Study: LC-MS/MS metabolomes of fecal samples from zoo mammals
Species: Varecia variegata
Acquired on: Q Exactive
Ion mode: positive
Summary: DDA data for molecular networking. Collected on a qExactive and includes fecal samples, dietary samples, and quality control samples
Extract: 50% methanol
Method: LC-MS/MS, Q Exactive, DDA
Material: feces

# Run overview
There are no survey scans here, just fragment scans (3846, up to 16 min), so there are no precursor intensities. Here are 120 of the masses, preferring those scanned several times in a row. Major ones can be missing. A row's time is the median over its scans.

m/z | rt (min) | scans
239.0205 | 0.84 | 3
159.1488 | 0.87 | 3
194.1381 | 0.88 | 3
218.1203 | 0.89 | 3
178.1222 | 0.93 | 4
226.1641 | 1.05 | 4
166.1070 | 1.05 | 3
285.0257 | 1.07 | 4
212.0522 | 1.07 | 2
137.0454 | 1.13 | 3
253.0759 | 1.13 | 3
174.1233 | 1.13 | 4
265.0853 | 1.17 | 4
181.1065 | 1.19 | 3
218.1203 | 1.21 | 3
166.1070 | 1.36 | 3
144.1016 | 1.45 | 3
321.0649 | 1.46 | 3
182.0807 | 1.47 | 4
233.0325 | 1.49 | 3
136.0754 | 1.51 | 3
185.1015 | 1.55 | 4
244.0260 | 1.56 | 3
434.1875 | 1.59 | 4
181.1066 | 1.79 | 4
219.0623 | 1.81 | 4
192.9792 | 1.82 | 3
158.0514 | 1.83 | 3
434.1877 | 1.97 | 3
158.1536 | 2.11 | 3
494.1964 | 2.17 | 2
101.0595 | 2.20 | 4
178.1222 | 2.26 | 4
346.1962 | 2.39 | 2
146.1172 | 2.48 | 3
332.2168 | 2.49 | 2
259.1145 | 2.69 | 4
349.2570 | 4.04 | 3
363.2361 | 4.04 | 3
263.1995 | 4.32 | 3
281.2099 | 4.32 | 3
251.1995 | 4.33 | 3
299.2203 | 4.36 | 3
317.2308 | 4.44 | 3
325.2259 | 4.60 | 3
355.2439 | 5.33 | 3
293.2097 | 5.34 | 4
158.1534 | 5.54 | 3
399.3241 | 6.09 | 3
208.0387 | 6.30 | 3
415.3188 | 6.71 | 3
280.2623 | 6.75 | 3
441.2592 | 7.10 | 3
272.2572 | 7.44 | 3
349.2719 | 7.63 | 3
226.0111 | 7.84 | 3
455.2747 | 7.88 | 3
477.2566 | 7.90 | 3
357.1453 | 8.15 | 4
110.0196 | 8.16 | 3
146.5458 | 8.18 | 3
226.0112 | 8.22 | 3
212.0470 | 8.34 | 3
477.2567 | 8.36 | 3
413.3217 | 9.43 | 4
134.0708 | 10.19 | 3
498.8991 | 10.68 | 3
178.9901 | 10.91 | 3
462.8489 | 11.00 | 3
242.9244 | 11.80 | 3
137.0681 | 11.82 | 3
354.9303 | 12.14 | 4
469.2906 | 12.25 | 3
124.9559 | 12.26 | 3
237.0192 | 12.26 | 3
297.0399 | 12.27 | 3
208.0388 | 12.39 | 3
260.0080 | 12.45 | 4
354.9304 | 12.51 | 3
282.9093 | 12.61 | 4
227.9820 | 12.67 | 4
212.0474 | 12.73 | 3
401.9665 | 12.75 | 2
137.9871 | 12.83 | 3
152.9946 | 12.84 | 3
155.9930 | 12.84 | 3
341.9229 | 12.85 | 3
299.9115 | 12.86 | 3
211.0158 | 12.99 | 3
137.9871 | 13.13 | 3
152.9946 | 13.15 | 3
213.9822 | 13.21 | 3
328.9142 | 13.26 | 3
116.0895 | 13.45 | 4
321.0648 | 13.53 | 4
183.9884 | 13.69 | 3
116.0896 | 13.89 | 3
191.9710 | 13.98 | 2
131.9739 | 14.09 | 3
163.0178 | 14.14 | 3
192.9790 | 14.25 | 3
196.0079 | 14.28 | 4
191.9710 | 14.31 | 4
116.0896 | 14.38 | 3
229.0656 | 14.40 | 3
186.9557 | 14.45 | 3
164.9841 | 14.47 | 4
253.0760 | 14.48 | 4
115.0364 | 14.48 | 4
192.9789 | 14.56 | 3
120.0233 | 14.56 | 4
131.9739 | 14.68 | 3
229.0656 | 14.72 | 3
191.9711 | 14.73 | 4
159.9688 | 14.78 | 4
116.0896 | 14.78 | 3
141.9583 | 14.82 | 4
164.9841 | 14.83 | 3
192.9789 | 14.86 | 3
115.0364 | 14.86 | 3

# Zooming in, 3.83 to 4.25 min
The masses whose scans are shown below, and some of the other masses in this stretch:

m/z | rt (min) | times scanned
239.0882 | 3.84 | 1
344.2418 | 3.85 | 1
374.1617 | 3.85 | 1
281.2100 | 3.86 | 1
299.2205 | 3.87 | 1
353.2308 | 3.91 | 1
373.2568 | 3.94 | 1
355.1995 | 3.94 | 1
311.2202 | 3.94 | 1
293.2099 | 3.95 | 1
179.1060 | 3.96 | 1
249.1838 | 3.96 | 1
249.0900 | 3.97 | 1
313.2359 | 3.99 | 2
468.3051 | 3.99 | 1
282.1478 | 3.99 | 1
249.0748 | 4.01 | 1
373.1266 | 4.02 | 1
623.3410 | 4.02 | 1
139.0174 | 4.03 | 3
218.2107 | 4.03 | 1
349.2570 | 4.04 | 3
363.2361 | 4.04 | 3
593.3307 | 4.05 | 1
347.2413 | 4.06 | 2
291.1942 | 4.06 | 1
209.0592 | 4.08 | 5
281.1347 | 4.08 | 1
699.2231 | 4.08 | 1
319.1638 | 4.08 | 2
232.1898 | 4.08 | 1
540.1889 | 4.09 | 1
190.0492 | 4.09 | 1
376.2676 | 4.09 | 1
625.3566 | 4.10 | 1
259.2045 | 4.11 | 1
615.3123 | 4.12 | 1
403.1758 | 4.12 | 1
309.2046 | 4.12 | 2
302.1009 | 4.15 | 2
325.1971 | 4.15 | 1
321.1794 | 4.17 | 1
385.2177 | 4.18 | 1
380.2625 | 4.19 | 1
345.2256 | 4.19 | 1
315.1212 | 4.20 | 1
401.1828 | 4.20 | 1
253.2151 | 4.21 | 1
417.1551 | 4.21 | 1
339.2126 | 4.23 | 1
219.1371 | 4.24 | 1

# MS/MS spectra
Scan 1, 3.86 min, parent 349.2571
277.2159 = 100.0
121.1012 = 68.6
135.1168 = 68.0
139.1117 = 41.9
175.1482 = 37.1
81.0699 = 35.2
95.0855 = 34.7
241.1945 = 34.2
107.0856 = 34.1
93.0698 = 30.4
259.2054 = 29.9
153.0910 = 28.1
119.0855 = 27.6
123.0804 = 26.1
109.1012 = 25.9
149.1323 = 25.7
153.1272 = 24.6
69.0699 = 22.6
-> Likely formula C18H36O6 ([M+H]+, ion C18H37O6+). Estimated probability 0.92. Likely class: Fatty Acyls.
Peak assignments: 69.0699 C5H9+; 81.0699 C6H9+; 93.0698 C7H9+; 95.0855 C7H11+; 107.0856 C8H11+; 109.1012 C8H13+; 119.0855 C9H11+; 121.1012 C9H13+; 123.0804 C8H11O+; 135.1168 C10H15+; 139.1117 C9H15O+; 149.1323 C11H17+; 153.0910 C9H13O2+; 153.1272 C10H17O+; 175.1482 C13H19+; 259.2054 C18H27O+; 277.2159 C18H29O2+
Chance of each structure for C18H36O6 [M+H]+: 9,10,12,13-Tetrahydroxyoctadecanoic acid, CCCCCC(O)C(O)CC(O)C(O)CCCCCCCC(=O)O (0.18); O=C(O)CCCCCCCC(O)CCC(O)C(O)CCCCCO (in silico) (0.05); something else (0.77)

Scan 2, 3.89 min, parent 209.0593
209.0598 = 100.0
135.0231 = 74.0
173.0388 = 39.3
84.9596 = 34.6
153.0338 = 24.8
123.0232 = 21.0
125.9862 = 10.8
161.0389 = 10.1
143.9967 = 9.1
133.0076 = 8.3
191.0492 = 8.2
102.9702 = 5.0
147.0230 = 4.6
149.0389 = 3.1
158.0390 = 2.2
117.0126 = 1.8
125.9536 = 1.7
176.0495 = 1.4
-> Mass differences fit H2O to 191.0492, 2 H2O to 173.0388. No confident formula. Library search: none.

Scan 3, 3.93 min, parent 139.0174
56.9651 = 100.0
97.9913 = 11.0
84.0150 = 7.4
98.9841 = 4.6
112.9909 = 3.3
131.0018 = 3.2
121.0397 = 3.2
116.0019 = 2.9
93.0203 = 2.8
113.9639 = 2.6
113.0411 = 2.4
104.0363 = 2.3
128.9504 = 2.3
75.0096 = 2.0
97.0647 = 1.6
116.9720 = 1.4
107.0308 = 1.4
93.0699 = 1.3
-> Reads as calcium adduct ion (CaC4H7N2O+). Estimated probability 0.92.

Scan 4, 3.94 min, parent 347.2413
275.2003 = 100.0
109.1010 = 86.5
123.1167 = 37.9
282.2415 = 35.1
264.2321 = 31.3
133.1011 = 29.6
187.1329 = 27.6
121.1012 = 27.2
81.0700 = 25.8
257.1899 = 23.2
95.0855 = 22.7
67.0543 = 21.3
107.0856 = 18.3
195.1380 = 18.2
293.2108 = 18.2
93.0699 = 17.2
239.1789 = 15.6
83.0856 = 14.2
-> Tentatively the lipid FA 18:1;O4 (C18H34O6, [M+H]+). Estimated probability 0.52.
Peak assignments: 67.0543 C5H7+; 81.0700 C6H9+; 83.0856 C6H11+; 93.0699 C7H9+; 95.0855 C7H11+; 107.0856 C8H11+; 109.1010 C8H13+; 121.1012 C9H13+; 123.1167 C9H15+; 133.1011 C10H13+; 187.1329 C10H19O3+; 257.1899 C18H25O+; 275.2003 C18H27O2+; 293.2108 C18H29O3+

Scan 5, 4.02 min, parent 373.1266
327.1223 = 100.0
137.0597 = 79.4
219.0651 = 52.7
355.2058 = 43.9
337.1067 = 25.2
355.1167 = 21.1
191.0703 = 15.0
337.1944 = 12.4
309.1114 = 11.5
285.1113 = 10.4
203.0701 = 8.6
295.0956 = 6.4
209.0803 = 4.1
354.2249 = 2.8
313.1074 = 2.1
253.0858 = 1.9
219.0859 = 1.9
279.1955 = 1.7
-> Composition C20H21O7+; not identified further. Estimated probability 1.00.
Peak assignments: 137.0597 C8H9O2+; 191.0703 C11H11O3+; 203.0701 C12H11O3+; 209.0803 C11H13O4+; 219.0651 C12H11O4+; 285.1113 C17H17O4+; 295.0956 C18H15O4+; 309.1114 C19H17O4+; 327.1223 C19H19O5+; 337.1067 C20H17O5+; 355.1167 C20H19O6+

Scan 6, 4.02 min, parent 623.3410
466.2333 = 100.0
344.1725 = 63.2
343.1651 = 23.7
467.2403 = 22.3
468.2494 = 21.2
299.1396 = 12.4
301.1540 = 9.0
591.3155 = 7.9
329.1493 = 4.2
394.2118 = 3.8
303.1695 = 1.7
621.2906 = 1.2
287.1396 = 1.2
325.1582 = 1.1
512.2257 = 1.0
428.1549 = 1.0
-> Formula candidates: C34H47N4O7+, score 0.09. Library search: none.

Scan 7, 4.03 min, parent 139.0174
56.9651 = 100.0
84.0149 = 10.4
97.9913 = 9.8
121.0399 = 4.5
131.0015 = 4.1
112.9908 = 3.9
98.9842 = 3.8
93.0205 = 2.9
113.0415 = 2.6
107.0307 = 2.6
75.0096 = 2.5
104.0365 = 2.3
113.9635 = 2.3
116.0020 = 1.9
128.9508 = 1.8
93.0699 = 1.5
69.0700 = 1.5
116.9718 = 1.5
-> Reads as calcium adduct ion (CaC4H7N2O+). Estimated probability 0.92.

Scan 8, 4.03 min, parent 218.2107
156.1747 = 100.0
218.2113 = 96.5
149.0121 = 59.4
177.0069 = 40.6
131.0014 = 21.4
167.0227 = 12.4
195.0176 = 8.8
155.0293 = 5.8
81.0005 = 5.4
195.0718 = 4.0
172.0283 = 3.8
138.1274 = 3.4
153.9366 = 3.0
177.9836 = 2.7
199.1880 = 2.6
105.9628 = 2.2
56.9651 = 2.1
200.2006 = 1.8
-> Likely formula C12H27NO2 ([M+H]+, ion C12H28NO2+).

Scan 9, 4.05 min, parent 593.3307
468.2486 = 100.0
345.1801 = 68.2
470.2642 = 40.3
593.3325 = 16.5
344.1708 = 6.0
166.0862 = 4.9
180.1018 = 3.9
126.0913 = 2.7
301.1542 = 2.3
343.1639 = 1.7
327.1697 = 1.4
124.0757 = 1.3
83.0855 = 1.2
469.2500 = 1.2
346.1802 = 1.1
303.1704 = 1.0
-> Tentatively Urobilinogen, CCC1=C(C)C(Cc2[nH]c(Cc3[nH]c(CC4NC(=O)C(C)=C4CC)c(C)c3CCC(=O)O)c(CCC(=O)O)c2C)NC1=O (C33H44N4O6, [M+H]+). Estimated probability 0.58. Likely class: Tetrapyrroles and derivatives.
Peak assignments: 166.0862 C9H12NO2+; 345.1801 C19H25N2O4+; 468.2486 C26H34N3O5+; 470.2642 C26H36N3O5+; 593.3325 precursor
Chance of each structure for C33H44N4O6 [M+H]+: Urobilinogen, CCC1=C(C)C(Cc2[nH]c(Cc3[nH]c(CC4NC(=O)C(C)=C4CC)c(C)c3CCC(=O)O)c(CCC(=O)O)c2C)NC1=O (0.58); CCC=C(C)C(Cc1[nH]c(C=C2N=C(CC3NC(=O)C(C)=C3CC)C(C)=C2CCC(=O)O)c(CCC(=O)O)c1C)NC=O (0.04); CCC1=C(C)C(Cc2[nH]c(Cc3[nH]c(CC4NC(=O)C(CC)=C4C)c(C)c3CCC(=O)O)c(CCC(=O)O)c2C)NC1=O (0.04); something else (0.34)

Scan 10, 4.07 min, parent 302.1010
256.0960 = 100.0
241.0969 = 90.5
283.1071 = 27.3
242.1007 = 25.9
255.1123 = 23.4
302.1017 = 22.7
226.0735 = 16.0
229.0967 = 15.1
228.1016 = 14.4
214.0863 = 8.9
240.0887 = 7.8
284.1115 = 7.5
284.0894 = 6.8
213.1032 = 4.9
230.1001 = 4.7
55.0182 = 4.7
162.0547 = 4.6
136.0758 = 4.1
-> Best ion formula, uncertain: C16H16NO5+.

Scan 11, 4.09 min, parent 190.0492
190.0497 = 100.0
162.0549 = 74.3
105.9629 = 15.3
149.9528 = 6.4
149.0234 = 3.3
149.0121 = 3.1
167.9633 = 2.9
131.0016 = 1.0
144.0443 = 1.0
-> Likely formula C10H7NO3 ([M+H]+, ion C10H8NO3+). Estimated probability 0.97.
Peak assignments: 149.0234 C8H5O3+; 162.0549 C9H8NO2+; 190.0497 precursor

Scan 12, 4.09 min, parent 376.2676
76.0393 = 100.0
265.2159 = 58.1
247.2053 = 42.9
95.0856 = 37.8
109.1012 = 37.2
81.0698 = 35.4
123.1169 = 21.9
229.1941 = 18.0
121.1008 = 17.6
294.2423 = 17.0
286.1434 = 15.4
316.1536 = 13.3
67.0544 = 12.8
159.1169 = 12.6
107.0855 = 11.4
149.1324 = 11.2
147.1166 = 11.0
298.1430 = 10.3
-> Formula candidates: C19H38NO6+, score 0.77. If C19H38NO6+: assigned product ions: 294.2423 C18H32NO2+, 265.2159 C17H29O2+, 247.2053 C17H27O+, 229.1941 C17H25+, 159.1169 C12H15+, 149.1324 C11H17+, 147.1166 C11H15+, 123.1169 C9H15+, 121.1008 C9H13+, 109.1012 C8H13+, 107.0855 C8H11+, 95.0856 C7H11+, 81.0698 C6H9+, 67.0544 C5H7+. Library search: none.

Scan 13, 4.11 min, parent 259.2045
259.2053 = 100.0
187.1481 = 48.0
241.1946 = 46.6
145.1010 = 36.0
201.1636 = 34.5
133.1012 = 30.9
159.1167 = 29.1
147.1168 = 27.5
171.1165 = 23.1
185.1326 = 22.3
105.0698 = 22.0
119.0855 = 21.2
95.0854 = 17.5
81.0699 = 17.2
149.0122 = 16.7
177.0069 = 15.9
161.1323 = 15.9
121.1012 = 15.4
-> Composition C18H27O+; not identified further. Estimated probability 1.00.
Peak assignments: 81.0699 C6H9+; 95.0854 C7H11+; 105.0698 C8H9+; 119.0855 C9H11+; 121.1012 C9H13+; 133.1012 C10H13+; 145.1010 C11H13+; 147.1168 C11H15+; 159.1167 C12H15+; 161.1323 C12H17+; 171.1165 C13H15+; 185.1326 C14H17+; 187.1481 C14H19+; 201.1636 C15H21+; 241.1946 C18H25+; 259.2053 precursor

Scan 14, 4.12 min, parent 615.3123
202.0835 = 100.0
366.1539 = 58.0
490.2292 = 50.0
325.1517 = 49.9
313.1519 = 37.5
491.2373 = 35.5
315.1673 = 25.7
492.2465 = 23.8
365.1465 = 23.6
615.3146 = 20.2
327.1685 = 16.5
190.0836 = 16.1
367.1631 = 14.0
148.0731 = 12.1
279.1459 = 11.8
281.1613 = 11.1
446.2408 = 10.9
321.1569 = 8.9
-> Appears at about the same time as scan 9, and together they fit one molecule, C33H44N4O6, as [M+H]+ there and [M+Na]+ here. Tentatively Urobilinogen, CCC1=C(C)C(Cc2[nH]c(Cc3[nH]c(CC4NC(=O)C(C)=C4CC)c(C)c3CCC(=O)O)c(CCC(=O)O)c2C)NC1=O (C33H44N4O6, [M+Na]+). Estimated probability 0.63. Likely class: Tetrapyrroles and derivatives.
Peak assignments: 148.0731 C7H11NNaO+; 190.0836 C9H13NNaO2+; 202.0835 C10H13NNaO2+; 313.1519 C16H22N2NaO3+; 315.1673 C16H24N2NaO3+; 321.1569 C18H22N2NaO2+; 325.1517 C17H22N2NaO3+; 327.1685 C17H24N2NaO3+; 367.1631 C19H24N2NaO4+; 446.2408 C25H33N3NaO3+; 490.2292 C26H33N3NaO5+; 491.2373 C26H34N3NaO5+•; 492.2465 C26H35N3NaO5+; 615.3146 precursor
Chance of each structure for C33H44N4O6 [M+Na]+: Urobilinogen, CCC1=C(C)C(Cc2[nH]c(Cc3[nH]c(CC4NC(=O)C(C)=C4CC)c(C)c3CCC(=O)O)c(CCC(=O)O)c2C)NC1=O (0.63); CCC1=C(C)C(Cc2[nH]c(Cc3[nH]c(CC4NC(=O)C(CC)=C4C)c(C)c3CCC(=O)O)c(CCC(=O)O)c2C)NC1=O (0.04); something else (0.33)

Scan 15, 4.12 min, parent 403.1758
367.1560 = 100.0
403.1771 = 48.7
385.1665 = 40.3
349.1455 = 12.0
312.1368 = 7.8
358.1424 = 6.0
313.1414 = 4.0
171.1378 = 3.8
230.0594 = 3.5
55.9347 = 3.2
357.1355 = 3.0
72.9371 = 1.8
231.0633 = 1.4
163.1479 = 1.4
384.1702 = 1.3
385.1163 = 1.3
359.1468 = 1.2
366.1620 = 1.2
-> Best formula C20H23FN4O4 as [M+H]+; not identified further.
Peak assignments: 349.1455 C20H18FN4O+; 367.1560 C20H20FN4O2+; 385.1665 C20H22FN4O3+; 403.1771 precursor

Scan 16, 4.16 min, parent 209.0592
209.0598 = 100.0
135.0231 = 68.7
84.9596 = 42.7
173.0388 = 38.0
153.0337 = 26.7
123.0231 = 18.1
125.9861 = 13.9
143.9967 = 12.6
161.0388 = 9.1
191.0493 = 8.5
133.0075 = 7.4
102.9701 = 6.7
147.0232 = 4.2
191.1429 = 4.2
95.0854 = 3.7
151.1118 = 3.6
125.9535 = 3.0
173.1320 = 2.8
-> Mass differences fit H2O to 191.0493, 2 H2O to 173.0388. Fragments with one fitting formula: 95.0854 C7H11+. No confident formula. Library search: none.

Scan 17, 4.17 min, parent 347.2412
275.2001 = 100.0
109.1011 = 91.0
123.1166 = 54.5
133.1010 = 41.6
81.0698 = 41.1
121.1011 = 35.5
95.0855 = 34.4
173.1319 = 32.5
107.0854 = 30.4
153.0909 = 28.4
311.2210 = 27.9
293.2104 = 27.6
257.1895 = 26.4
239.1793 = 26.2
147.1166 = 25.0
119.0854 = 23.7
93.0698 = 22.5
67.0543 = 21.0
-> Tentatively the lipid FA 18:1;O4 (C18H34O6, [M+H]+). Estimated probability 0.53.
Peak assignments: 67.0543 C5H7+; 81.0698 C6H9+; 93.0698 C7H9+; 95.0855 C7H11+; 107.0854 C8H11+; 109.1011 C8H13+; 119.0854 C9H11+; 121.1011 C9H13+; 123.1166 C9H15+; 133.1010 C10H13+; 147.1166 C11H15+; 153.0909 C9H13O2+; 173.1319 C13H17+; 257.1895 C18H25O+; 275.2001 C18H27O2+; 293.2104 C18H29O3+; 311.2210 C18H31O4+

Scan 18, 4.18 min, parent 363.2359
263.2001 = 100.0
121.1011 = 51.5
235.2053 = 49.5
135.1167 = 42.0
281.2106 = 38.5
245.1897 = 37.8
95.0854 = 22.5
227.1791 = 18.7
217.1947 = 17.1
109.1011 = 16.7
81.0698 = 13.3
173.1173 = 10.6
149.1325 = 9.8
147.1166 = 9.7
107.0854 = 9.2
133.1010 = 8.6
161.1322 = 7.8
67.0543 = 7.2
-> Composition C18H35O7+; not identified further. Another ion of the same compound would help confirm this. Estimated probability 0.93.
Peak assignments: 67.0543 C5H7+; 81.0698 C6H9+; 95.0854 C7H11+; 107.0854 C8H11+; 109.1011 C8H13+; 121.1011 C9H13+; 133.1010 C10H13+; 135.1167 C10H15+; 147.1166 C11H15+; 149.1325 C11H17+; 161.1322 C12H17+; 173.1173 C9H17O3+; 217.1947 C16H25+; 227.1791 C17H23+; 235.2053 C16H27O+; 245.1897 C17H25O+; 263.2001 C17H27O2+; 281.2106 C17H29O3+

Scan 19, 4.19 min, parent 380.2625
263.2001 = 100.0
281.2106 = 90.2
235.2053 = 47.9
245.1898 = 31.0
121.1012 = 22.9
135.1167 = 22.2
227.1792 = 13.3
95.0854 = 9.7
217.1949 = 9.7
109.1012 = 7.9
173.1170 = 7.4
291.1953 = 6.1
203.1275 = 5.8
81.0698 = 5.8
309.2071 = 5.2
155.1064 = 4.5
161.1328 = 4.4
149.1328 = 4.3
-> Best ion formula, uncertain: C18H38NO7+. Estimated probability 0.53.
Peak assignments: 81.0698 C6H9+; 95.0854 C7H11+; 109.1012 C8H13+; 121.1012 C9H13+; 135.1167 C10H15+; 149.1328 C11H17+; 155.1064 C9H15O2+; 161.1328 C12H17+; 173.1170 C9H17O3+; 203.1275 C10H19O4+; 217.1949 C16H25+; 235.2053 C16H27O+; 245.1898 C17H25O+; 263.2001 C17H27O2+; 281.2106 C17H29O3+; 291.1953 C18H27O3+

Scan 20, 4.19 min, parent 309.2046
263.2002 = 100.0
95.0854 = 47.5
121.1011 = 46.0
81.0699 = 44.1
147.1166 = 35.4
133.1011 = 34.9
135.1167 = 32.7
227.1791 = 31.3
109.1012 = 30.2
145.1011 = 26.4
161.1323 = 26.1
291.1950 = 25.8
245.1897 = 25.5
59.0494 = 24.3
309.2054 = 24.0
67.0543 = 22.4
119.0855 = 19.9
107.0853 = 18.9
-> Best ion formula, uncertain: C18H29O4+. Estimated probability 0.85.
Peak assignments: 59.0494 C3H7O+; 67.0543 C5H7+; 81.0699 C6H9+; 95.0854 C7H11+; 107.0853 C8H11+; 109.1012 C8H13+; 119.0855 C9H11+; 121.1011 C9H13+; 133.1011 C10H13+; 135.1167 C10H15+; 145.1011 C11H13+; 147.1166 C11H15+; 161.1323 C12H17+; 227.1791 C17H23+; 245.1897 C17H25O+; 263.2002 C17H27O2+; 291.1950 C18H27O3+; 309.2054 precursor

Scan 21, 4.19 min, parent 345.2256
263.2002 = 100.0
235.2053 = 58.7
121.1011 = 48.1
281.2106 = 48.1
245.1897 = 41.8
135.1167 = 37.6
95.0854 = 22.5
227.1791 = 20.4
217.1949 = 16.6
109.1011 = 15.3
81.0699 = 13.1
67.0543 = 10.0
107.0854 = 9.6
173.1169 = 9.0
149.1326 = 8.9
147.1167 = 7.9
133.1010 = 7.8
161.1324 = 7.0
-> Tentatively the lipid FA 18:2;O4 (C18H32O6, [M+H]+). Estimated probability 0.55.
Peak assignments: 67.0543 C5H7+; 81.0699 C6H9+; 95.0854 C7H11+; 107.0854 C8H11+; 109.1011 C8H13+; 121.1011 C9H13+; 133.1010 C10H13+; 135.1167 C10H15+; 147.1167 C11H15+; 149.1326 C11H17+; 161.1324 C12H17+; 173.1169 C9H17O3+; 217.1949 C16H25+; 227.1791 C17H23+; 235.2053 C16H27O+; 245.1897 C17H25O+; 263.2002 C17H27O2+; 281.2106 C17H29O3+

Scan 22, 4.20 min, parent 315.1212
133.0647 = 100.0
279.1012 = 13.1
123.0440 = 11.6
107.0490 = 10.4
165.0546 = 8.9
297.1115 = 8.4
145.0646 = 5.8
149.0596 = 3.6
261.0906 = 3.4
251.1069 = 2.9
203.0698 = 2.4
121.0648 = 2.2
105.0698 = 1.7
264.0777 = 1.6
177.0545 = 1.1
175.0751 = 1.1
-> Likely formula C18H18O5 ([M+H]+, ion C18H19O5+). Estimated probability 0.99. Likely class: Furanoid lignans.
Peak assignments: 107.0490 C7H7O+; 123.0440 C7H7O2+; 133.0647 C9H9O+; 145.0646 C10H9O+; 165.0546 C9H9O3+; 279.1012 C18H15O3+; 297.1115 C18H17O4+
Chance of each structure for C18H18O5 [M+H]+: 5-Hydroxyenterolactone, O=C1OCC(Cc2cccc(O)c2)C1Cc1cc(O)cc(O)c1 (0.26); 4'-Hydroxyenterolactone, O=C1OCC(Cc2ccc(O)c(O)c2)C1Cc1cccc(O)c1 (0.10); 4-Hydroxyenterolactone, O=C1OCC(Cc2cccc(O)c2)C1Cc1ccc(O)c(O)c1 (0.08); 6'-Hydroxyenterolactone, O=C1OCC(Cc2cc(O)ccc2O)C1Cc1cccc(O)c1 (0.04); 6-Hydroxyenterolactone, O=C1OCC(Cc2cccc(O)c2)C1Cc1cc(O)ccc1O (0.04); something else (0.48)

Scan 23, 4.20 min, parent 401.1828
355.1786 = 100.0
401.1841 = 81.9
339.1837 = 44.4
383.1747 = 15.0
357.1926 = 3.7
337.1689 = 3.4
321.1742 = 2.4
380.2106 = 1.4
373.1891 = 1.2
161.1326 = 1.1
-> Mass differences fit H2O to 383.1747, CH2O2 to 355.1786. Formula candidates: C16H35O7P2+, score 0.33. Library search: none.

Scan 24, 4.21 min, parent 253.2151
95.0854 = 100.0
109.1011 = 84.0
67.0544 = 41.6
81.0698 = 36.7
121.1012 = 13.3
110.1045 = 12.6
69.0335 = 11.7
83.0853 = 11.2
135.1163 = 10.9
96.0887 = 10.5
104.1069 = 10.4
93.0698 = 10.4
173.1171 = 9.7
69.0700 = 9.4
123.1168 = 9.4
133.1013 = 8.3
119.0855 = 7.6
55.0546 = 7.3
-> Composition C16H29O2+; not identified further. Estimated probability 1.00.
Peak assignments: 55.0546 C4H7+; 67.0544 C5H7+; 69.0335 C4H5O+; 69.0700 C5H9+; 81.0698 C6H9+; 83.0853 C6H11+; 93.0698 C7H9+; 95.0854 C7H11+; 109.1011 C8H13+; 119.0855 C9H11+; 121.1012 C9H13+; 123.1168 C9H15+; 133.1013 C10H13+; 135.1163 C10H15+

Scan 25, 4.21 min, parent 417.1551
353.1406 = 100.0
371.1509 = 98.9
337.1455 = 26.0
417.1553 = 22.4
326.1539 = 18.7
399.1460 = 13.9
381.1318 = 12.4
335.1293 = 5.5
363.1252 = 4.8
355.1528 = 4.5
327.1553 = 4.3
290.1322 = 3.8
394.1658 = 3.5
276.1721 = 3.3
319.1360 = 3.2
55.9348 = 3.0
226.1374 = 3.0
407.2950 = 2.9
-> Mass differences fit H2O to 399.1460, CH2O2 to 371.1509, CH2O2 + H2O to 353.1406. Formula candidates: C20H22FN4O5+, score 0.85. If right, neutral C20H21FN4O5, [M+H]+. If C20H22FN4O5+: peaks explained: 399.1460 C20H20FN4O4+, 371.1509 C19H20FN4O3+, 363.1252 C20H16FN4O2+, 353.1406 C19H18FN4O2+. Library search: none.

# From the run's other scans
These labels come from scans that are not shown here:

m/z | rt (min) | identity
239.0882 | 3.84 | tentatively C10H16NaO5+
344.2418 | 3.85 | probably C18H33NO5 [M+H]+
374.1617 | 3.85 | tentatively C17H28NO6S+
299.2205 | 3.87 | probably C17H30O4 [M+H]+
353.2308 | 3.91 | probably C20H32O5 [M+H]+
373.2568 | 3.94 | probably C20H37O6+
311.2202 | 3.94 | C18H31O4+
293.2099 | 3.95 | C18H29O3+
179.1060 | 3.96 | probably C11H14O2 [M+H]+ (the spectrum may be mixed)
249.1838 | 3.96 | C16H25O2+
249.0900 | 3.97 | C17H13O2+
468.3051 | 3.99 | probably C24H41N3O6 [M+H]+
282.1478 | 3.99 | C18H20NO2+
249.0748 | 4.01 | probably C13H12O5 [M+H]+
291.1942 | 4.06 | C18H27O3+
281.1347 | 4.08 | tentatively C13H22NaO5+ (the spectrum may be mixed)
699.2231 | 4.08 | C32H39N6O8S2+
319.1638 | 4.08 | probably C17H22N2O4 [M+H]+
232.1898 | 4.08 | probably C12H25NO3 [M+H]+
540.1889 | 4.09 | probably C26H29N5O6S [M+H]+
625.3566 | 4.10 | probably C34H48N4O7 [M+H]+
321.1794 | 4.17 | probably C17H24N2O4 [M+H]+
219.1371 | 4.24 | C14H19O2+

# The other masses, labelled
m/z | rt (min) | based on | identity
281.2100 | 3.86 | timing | probably [M+H-H2O]+ of the molecule that gives 299.2205 (C17H30O4)
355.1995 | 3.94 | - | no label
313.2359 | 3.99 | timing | probably [M+H-2H2O]+ of the molecule that gives 349.2570 (C18H36O6)
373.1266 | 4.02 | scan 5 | C20H21O7+
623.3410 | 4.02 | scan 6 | no label
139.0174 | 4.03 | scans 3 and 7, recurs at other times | probably a calcium adduct ion (perhaps background, or a peak's tail)
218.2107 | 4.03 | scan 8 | probably C12H27NO2 [M+H]+
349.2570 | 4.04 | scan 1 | probably C18H36O6 [M+H]+
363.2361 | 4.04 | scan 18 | probably C18H35O7+
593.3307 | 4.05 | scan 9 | tentatively Urobilinogen, C33H44N4O6 [M+H]+
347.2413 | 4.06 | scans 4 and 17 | tentatively FA 18:1;O4, C18H34O6 [M+H]+
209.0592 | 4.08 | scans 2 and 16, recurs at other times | no label (perhaps background, or a peak's tail)
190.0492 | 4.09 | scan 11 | probably C10H7NO3 [M+H]+
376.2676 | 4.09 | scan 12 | no label
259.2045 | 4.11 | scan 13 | C18H27O+
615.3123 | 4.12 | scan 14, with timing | probably [M+Na]+ of the molecule that gives 593.3307 (tentatively Urobilinogen)
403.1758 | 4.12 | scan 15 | probably C20H23FN4O4 [M+H]+
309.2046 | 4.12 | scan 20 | tentatively C18H29O4+
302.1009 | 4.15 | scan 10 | tentatively C16H16NO5+
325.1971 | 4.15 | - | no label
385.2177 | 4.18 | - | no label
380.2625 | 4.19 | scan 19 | tentatively C18H38NO7+
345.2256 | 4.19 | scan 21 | tentatively FA 18:2;O4, C18H32O6 [M+H]+
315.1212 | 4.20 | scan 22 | probably C18H18O5 [M+H]+
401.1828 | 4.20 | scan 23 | no label
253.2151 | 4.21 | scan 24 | C16H29O2+
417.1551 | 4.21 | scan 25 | no label
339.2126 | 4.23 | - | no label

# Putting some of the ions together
- At 3.87 min, 2 masses probably come from one molecule, C17H30O4: 299.2205 [M+H]+ and 281.2100 [M+H-H2O]+.
- At 4.04 min, 2 masses probably come from one molecule, C18H36O6: 349.2570 [M+H]+ and 313.2359 [M+H-2H2O]+.
- At 4.05 min, 2 masses probably come from one molecule, tentatively Urobilinogen (C33H44N4O6): 593.3307 [M+H]+ and 615.3123 [M+Na]+.